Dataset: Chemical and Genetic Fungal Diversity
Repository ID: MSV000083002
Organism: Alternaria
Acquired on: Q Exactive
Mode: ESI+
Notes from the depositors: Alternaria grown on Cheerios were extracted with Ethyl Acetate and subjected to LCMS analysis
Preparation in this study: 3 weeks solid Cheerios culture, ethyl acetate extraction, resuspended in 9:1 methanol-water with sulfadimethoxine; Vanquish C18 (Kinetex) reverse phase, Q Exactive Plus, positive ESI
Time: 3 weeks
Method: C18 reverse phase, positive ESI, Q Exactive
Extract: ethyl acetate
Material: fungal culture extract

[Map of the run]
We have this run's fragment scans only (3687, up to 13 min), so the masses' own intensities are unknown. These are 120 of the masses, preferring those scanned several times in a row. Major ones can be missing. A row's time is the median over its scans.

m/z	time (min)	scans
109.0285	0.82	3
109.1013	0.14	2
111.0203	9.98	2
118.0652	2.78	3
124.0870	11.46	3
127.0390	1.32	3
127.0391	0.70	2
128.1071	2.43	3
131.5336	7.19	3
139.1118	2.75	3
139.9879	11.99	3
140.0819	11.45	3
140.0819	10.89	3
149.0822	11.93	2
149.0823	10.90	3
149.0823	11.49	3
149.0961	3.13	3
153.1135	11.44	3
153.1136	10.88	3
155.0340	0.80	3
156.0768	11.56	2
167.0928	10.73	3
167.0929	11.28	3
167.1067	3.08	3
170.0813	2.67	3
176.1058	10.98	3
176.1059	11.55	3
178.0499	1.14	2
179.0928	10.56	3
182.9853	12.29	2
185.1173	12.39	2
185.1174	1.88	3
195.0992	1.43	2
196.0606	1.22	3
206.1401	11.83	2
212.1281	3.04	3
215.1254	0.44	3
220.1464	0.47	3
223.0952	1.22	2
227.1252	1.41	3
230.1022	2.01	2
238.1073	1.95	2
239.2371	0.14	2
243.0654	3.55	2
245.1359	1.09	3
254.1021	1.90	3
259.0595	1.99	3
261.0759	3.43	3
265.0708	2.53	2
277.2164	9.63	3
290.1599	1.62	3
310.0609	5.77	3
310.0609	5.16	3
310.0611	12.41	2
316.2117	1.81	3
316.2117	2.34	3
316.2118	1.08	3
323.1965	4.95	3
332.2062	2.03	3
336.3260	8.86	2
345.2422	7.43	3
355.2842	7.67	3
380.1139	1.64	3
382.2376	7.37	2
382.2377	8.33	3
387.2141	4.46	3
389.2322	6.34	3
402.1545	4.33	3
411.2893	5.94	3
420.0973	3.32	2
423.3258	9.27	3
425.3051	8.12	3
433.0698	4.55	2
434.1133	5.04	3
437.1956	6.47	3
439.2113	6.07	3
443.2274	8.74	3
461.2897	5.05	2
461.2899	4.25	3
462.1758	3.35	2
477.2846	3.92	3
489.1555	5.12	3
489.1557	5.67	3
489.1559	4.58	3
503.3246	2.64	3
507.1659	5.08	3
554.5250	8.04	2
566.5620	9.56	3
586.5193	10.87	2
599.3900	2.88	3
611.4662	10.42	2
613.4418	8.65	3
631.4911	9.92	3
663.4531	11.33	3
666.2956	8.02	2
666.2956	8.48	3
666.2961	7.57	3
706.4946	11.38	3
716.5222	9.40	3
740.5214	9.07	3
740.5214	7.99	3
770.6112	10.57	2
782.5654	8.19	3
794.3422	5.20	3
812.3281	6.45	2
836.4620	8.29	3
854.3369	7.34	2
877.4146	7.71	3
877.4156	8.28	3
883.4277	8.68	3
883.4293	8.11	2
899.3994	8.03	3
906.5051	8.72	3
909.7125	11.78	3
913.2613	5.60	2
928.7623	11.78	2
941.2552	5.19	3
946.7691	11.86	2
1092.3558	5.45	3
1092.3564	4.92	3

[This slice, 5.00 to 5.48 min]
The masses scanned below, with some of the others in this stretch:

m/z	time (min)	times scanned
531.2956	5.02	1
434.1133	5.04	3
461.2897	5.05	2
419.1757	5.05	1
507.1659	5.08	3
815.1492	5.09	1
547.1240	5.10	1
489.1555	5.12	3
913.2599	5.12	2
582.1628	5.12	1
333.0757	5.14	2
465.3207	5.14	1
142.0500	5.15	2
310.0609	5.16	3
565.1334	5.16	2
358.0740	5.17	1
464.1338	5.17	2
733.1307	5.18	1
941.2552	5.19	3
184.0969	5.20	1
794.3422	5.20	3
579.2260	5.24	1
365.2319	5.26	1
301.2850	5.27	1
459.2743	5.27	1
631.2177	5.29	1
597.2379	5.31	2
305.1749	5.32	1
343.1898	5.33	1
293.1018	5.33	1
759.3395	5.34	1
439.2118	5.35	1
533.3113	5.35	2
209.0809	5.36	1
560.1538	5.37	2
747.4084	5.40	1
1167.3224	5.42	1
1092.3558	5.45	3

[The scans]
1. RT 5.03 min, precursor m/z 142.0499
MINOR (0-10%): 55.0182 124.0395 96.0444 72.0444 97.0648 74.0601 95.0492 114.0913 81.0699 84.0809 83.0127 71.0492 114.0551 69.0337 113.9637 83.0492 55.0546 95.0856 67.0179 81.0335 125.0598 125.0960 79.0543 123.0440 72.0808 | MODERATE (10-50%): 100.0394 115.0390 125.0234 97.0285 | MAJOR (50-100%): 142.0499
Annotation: Ion formula C6H8NO3+; adduct and structure open. Confidence 0.99.
Peaks: m/z 55.0182 C3H3O+; m/z 55.0546 C4H7+; m/z 67.0179 C4H3O+; m/z 69.0337 C4H5O+; m/z 71.0492 C4H7O+; m/z 72.0444 C3H6NO+; m/z 81.0335 C5H5O+; m/z 83.0127 C4H3O2+; m/z 83.0492 C5H7O+; m/z 96.0444 C5H6NO+; m/z 97.0285 C5H5O2+; m/z 100.0394 C4H6NO2+; m/z 114.0551 C5H8NO2+; m/z 115.0390 C5H7O3+; m/z 124.0395 C6H6NO2+; m/z 125.0234 C6H5O3+; m/z 142.0499 C6H8NO3+ (precursor)

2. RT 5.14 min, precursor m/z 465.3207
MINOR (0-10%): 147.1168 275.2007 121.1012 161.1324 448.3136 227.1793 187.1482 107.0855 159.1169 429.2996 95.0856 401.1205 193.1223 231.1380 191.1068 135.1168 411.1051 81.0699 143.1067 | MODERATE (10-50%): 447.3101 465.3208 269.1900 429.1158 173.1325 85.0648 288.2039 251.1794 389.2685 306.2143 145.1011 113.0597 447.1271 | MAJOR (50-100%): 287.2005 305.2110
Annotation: Ion formula C27H45O6+; adduct and structure open. Confidence 1.00.
Peaks: m/z 81.0699 C6H9+; m/z 85.0648 C5H9O+; m/z 95.0856 C7H11+; m/z 107.0855 C8H11+; m/z 113.0597 C6H9O2+; m/z 121.1012 C9H13+; m/z 135.1168 C10H15+; m/z 143.1067 C8H15O2+; m/z 145.1011 C11H13+; m/z 147.1168 C11H15+; m/z 159.1169 C12H15+; m/z 161.1324 C12H17+; m/z 173.1325 C13H17+; m/z 187.1482 C14H19+; m/z 191.1068 C12H15O2+; m/z 193.1223 C12H17O2+; m/z 227.1793 C17H23+; m/z 231.1380 C15H19O2+; m/z 251.1794 C19H23+; m/z 275.2007 C18H27O2+; m/z 287.2005 C19H27O2+; m/z 305.2110 C19H29O3+; m/z 389.2685 C24H37O4+; m/z 429.2996 C27H41O4+; m/z 447.3101 C27H43O5+; m/z 465.3208 C27H45O6+ (precursor)

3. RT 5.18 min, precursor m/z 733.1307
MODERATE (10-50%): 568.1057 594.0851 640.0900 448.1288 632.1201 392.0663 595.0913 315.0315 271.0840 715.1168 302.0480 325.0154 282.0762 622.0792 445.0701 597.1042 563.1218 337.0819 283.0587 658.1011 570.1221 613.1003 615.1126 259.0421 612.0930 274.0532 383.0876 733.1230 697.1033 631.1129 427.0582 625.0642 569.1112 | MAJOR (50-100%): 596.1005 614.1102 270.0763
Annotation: Level 4: C28H22F2N8O14 | [M+H]+.
Peaks: m/z 614.1102 C24H20N7O13+; m/z 640.0900 C25H18N7O14+; m/z 697.1033 C28H20FN7O14+•; m/z 715.1168 C28H21F2N8O13+; m/z 733.1230 C28H23F2N8O14+ (precursor)

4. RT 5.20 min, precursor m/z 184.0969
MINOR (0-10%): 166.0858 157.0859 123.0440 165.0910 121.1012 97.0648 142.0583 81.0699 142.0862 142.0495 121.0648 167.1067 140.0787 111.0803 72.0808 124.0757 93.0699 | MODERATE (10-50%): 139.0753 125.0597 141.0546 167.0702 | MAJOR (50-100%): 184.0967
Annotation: Likely formula C9H13NO3 ([M+H]+, ion C9H14NO3+). Confidence 0.91.
Peaks: m/z 72.0808 C4H10N+; m/z 81.0699 C6H9+; m/z 93.0699 C7H9+; m/z 97.0648 C6H9O+; m/z 111.0803 C7H11O+; m/z 121.0648 C8H9O+; m/z 123.0440 C7H7O2+; m/z 124.0757 C7H10NO+; m/z 125.0597 C7H9O2+; m/z 139.0753 C8H11O2+; m/z 141.0546 C7H9O3+; m/z 142.0495 C6H8NO3+; m/z 142.0862 C7H12NO2+; m/z 157.0859 C8H13O3+; m/z 166.0858 C9H12NO2+; m/z 167.0702 C9H11O3+; m/z 184.0967 C9H14NO3+ (precursor)
Chance of each structure for C9H13NO3 [M+H]+: 3-Aipta, CC(=O)C1=C(O)C(C(C)C)NC1=O: 0.20; not listed: 0.80

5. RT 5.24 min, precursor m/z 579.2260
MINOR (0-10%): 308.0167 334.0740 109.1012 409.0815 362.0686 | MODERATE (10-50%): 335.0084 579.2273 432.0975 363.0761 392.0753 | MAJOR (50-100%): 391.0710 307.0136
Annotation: The ion is best explained as C28H29F2N8O4+.
Peaks: m/z 109.1012 C8H13+; m/z 409.0815 C17H10FN8O4+; m/z 432.0975 C21H13FN6O4+•; m/z 579.2273 C28H29F2N8O4+ (precursor)

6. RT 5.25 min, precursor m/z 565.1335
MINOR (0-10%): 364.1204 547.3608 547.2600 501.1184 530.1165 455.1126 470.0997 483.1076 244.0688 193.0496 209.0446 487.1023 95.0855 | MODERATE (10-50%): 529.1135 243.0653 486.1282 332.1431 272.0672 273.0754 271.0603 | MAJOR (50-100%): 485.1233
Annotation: Likely formula C29H24O12 ([M+H]+, ion C29H25O12+). Confidence 0.96.
Peaks: m/z 95.0855 C7H11+; m/z 193.0496 C10H9O4+; m/z 209.0446 C10H9O5+; m/z 243.0653 C14H11O4+; m/z 271.0603 C15H11O5+; m/z 272.0672 C15H12O5+•; m/z 273.0754 C15H13O5+; m/z 455.1126 C27H19O7+; m/z 483.1076 C28H19O8+; m/z 485.1233 C28H21O8+; m/z 487.1023 C27H19O9+; m/z 501.1184 C28H21O9+; m/z 529.1135 C29H21O10+
Chance of each structure for C29H24O12 [M+H]+: COc1cc(O)c(C(=O)O)c(-c2c(C)cc(O)c(O)c2-c2c(O)c(O)cc(C)c2-c2cc(O)cc(O)c2C(=O)O)c1 (in silico): 0.13; not listed: 0.87

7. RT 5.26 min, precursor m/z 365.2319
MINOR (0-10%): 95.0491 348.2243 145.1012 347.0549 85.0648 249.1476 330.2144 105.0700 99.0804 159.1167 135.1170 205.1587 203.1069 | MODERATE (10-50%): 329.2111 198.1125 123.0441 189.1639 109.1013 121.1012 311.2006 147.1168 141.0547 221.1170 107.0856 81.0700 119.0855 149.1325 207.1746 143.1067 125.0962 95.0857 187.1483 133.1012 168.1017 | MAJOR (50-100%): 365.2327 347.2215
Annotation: Likely formula C21H32O5 ([M+H]+, ion C21H33O5+). Confidence 0.90.
Peaks: m/z 81.0700 C6H9+; m/z 85.0648 C5H9O+; m/z 95.0491 C6H7O+; m/z 95.0857 C7H11+; m/z 99.0804 C6H11O+; m/z 105.0700 C8H9+; m/z 107.0856 C8H11+; m/z 109.1013 C8H13+; m/z 119.0855 C9H11+; m/z 121.1012 C9H13+; m/z 123.0441 C7H7O2+; m/z 125.0962 C8H13O+; m/z 133.1012 C10H13+; m/z 135.1170 C10H15+; m/z 141.0547 C7H9O3+; m/z 143.1067 C8H15O2+; m/z 145.1012 C11H13+; m/z 147.1168 C11H15+; m/z 149.1325 C11H17+; m/z 159.1167 C12H15+; m/z 187.1483 C14H19+; m/z 189.1639 C14H21+; m/z 203.1069 C13H15O2+; m/z 205.1587 C14H21O+; m/z 207.1746 C14H23O+; m/z 221.1170 C13H17O3+; m/z 249.1476 C15H21O3+; m/z 311.2006 C21H27O2+; m/z 329.2111 C21H29O3+; m/z 347.2215 C21H31O4+; m/z 365.2327 C21H33O5+ (precursor)

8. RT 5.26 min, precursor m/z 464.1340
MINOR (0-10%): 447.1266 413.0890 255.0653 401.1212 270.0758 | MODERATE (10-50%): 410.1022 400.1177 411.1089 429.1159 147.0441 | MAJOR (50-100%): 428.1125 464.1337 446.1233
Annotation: Ion formula C25H22NO8+; adduct and structure open. Confidence 0.99.
Peaks: m/z 147.0441 C9H7O2+; m/z 255.0653 C15H11O4+; m/z 270.0758 C15H12NO4+; m/z 400.1177 C24H18NO5+; m/z 410.1022 C25H16NO5+; m/z 411.1089 C22H19O8+; m/z 428.1125 C25H18NO6+; m/z 446.1233 C25H20NO7+; m/z 464.1337 C25H22NO8+ (precursor)

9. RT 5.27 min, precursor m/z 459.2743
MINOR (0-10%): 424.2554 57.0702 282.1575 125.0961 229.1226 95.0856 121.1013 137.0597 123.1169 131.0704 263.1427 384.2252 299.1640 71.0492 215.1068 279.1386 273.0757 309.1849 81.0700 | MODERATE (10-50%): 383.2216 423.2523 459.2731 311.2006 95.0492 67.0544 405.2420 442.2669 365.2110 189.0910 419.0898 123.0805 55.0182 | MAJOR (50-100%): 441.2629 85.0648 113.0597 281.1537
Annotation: Ion formula C27H39O6+; adduct and structure open. Confidence 1.00.
Peaks: m/z 55.0182 C3H3O+; m/z 57.0702 C4H9+; m/z 67.0544 C5H7+; m/z 71.0492 C4H7O+; m/z 81.0700 C6H9+; m/z 85.0648 C5H9O+; m/z 95.0492 C6H7O+; m/z 95.0856 C7H11+; m/z 113.0597 C6H9O2+; m/z 121.1013 C9H13+; m/z 123.0805 C8H11O+; m/z 123.1169 C9H15+; m/z 125.0961 C8H13O+; m/z 131.0704 C6H11O3+; m/z 137.0597 C8H9O2+; m/z 189.0910 C12H13O2+; m/z 215.1068 C14H15O2+; m/z 229.1226 C15H17O2+; m/z 273.0757 C15H13O5+; m/z 281.1537 C19H21O2+; m/z 299.1640 C19H23O3+; m/z 309.1849 C21H25O2+; m/z 311.2006 C21H27O2+; m/z 365.2110 C24H29O3+; m/z 383.2216 C24H31O4+; m/z 405.2420 C27H33O3+; m/z 423.2523 C27H35O4+; m/z 441.2629 C27H37O5+; m/z 459.2731 C27H39O6+ (precursor)

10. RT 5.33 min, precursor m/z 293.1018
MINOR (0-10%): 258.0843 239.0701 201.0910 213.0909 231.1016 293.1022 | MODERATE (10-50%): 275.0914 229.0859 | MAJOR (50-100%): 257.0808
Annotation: [M+H]+, C15H16O6, COc1cc(O)c2c(c1)C1=CC(O)C(O)CC1(C)OC2=O, Altenuene [level 2].
Peaks: m/z 201.0910 C13H13O2+; m/z 213.0909 C14H13O2+; m/z 229.0859 C14H13O3+; m/z 231.1016 C14H15O3+; m/z 239.0701 C15H11O3+; m/z 257.0808 C15H13O4+; m/z 275.0914 C15H15O5+; m/z 293.1022 C15H17O6+ (precursor)

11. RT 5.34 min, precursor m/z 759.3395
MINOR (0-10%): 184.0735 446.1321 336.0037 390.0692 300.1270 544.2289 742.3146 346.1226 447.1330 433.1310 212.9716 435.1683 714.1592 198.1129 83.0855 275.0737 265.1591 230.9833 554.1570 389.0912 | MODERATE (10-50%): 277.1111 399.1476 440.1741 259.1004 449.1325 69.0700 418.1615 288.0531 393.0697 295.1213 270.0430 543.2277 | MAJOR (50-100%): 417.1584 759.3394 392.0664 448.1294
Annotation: By mass alone: 83.0855 C6H11+, 69.0700 C5H9+.

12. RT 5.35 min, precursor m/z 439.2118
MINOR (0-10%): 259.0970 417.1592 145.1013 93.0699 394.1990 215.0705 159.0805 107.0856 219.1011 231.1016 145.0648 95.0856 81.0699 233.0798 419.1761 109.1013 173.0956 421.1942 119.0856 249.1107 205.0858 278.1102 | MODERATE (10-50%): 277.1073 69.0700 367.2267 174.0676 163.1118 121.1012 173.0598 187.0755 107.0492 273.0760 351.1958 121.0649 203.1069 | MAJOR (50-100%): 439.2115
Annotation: Likely formula C26H30O6 ([M+H]+, ion C26H31O6+). Confidence 0.87.
Peaks: m/z 69.0700 C5H9+; m/z 81.0699 C6H9+; m/z 93.0699 C7H9+; m/z 95.0856 C7H11+; m/z 107.0492 C7H7O+; m/z 107.0856 C8H11+; m/z 109.1013 C8H13+; m/z 119.0856 C9H11+; m/z 121.0649 C8H9O+; m/z 121.1012 C9H13+; m/z 145.0648 C10H9O+; m/z 145.1013 C11H13+; m/z 159.0805 C11H11O+; m/z 163.1118 C11H15O+; m/z 173.0598 C11H9O2+; m/z 173.0956 C12H13O+; m/z 174.0676 C11H10O2+•; m/z 187.0755 C12H11O2+; m/z 203.1069 C13H15O2+; m/z 205.0858 C12H13O3+; m/z 215.0705 C13H11O3+; m/z 219.1011 C13H15O3+; m/z 231.1016 C14H15O3+; m/z 259.0970 C15H15O4+; m/z 273.0760 C15H13O5+; m/z 277.1073 C15H17O5+; m/z 351.1958 C23H27O3+; m/z 367.2267 C24H31O3+; m/z 439.2115 C26H31O6+ (precursor)
Chance of each structure for C26H30O6 [M+H]+: CCC(C)C=CC=CC=CC(=O)C=C(O)C1=C2CC3=C(COC(C)C3)C(=O)C2(C)OC1=O (in silico): 0.10; not listed: 0.90

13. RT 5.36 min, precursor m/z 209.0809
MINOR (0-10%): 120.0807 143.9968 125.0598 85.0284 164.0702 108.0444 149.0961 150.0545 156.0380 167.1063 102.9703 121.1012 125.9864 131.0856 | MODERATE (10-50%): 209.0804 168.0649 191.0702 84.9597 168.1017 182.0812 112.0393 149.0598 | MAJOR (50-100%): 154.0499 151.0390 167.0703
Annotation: Likely formula C11H12O4 ([M+H]+, ion C11H13O4+).

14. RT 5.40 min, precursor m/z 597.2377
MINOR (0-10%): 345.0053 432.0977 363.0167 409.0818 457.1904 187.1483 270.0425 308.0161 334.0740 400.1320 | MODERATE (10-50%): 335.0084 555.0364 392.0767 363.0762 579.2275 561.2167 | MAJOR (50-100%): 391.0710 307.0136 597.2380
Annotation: Losses from the precursor: H2O to 579.2275, 2 H2O to 561.2167. Candidate ion formulas, none certain: C30H37N4O7S+, score 0.16.

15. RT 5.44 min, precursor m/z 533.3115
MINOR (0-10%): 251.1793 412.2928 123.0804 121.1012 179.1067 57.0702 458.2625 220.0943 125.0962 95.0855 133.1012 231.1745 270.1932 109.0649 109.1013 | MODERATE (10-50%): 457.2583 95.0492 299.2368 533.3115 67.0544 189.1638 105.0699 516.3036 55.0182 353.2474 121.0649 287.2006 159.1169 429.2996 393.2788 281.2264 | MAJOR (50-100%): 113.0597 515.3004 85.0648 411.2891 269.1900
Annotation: Likely formula C30H44O8 ([M+H]+, ion C30H45O8+). Confidence 0.96.
Peaks: m/z 55.0182 C3H3O+; m/z 57.0702 C4H9+; m/z 67.0544 C5H7+; m/z 85.0648 C5H9O+; m/z 95.0492 C6H7O+; m/z 95.0855 C7H11+; m/z 105.0699 C8H9+; m/z 109.0649 C7H9O+; m/z 109.1013 C8H13+; m/z 113.0597 C6H9O2+; m/z 121.0649 C8H9O+; m/z 121.1012 C9H13+; m/z 123.0804 C8H11O+; m/z 125.0962 C8H13O+; m/z 133.1012 C10H13+; m/z 159.1169 C12H15+; m/z 179.1067 C11H15O2+; m/z 189.1638 C14H21+; m/z 231.1745 C16H23O+; m/z 251.1793 C19H23+; m/z 269.1900 C19H25O+; m/z 281.2264 C21H29+; m/z 287.2006 C19H27O2+; m/z 299.2368 C21H31O+; m/z 353.2474 C24H33O2+; m/z 393.2788 C27H37O2+; m/z 411.2891 C27H39O3+; m/z 429.2996 C27H41O4+; m/z 457.2583 C27H37O6+; m/z 515.3004 C30H43O7+; m/z 533.3115 C30H45O8+ (precursor)

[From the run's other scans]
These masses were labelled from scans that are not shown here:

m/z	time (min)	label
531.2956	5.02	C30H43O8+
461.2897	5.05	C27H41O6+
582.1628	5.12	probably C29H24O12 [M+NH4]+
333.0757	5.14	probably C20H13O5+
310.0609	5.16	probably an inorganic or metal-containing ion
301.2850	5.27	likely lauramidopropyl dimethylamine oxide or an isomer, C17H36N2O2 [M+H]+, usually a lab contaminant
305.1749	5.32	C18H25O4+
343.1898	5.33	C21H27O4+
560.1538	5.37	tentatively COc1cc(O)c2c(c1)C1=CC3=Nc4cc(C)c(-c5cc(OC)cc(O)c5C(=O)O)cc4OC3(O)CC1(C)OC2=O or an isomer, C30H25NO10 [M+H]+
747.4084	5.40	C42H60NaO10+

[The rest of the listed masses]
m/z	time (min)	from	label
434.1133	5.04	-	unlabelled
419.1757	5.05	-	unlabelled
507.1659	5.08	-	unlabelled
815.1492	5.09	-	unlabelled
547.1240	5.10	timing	probably [M+H-H2O]+ of the molecule that gives 565.1334 (C29H24O12)
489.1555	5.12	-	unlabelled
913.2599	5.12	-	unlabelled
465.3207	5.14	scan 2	C27H45O6+
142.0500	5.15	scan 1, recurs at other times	C6H8NO3+ (perhaps background, or a peak's tail)
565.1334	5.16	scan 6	probably C29H24O12 [M+H]+
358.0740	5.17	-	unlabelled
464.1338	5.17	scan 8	C25H22NO8+
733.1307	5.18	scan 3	probably C28H22F2N8O14 [M+H]+
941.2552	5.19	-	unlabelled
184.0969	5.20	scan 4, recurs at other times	probably C9H13NO3 [M+H]+ (perhaps background, or a peak's tail)
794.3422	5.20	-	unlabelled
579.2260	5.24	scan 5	C28H29F2N8O4+
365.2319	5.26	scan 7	probably C21H32O5 [M+H]+
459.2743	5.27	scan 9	C27H39O6+
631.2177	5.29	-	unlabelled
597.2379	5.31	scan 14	unlabelled
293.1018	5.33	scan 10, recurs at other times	putatively Altenuene, C15H16O6 [M+H]+ (perhaps background, or a peak's tail)
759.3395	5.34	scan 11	unlabelled
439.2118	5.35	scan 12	probably C26H30O6 [M+H]+
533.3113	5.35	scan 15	probably C30H44O8 [M+H]+
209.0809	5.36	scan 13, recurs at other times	probably C11H12O4 [M+H]+ (perhaps background, or a peak's tail)
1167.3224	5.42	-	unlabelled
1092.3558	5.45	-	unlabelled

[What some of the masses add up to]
- At 5.16 min, 2 masses probably come from one molecule, C29H24O12: 565.1334 [M+H]+ and 547.1240 [M+H-H2O]+.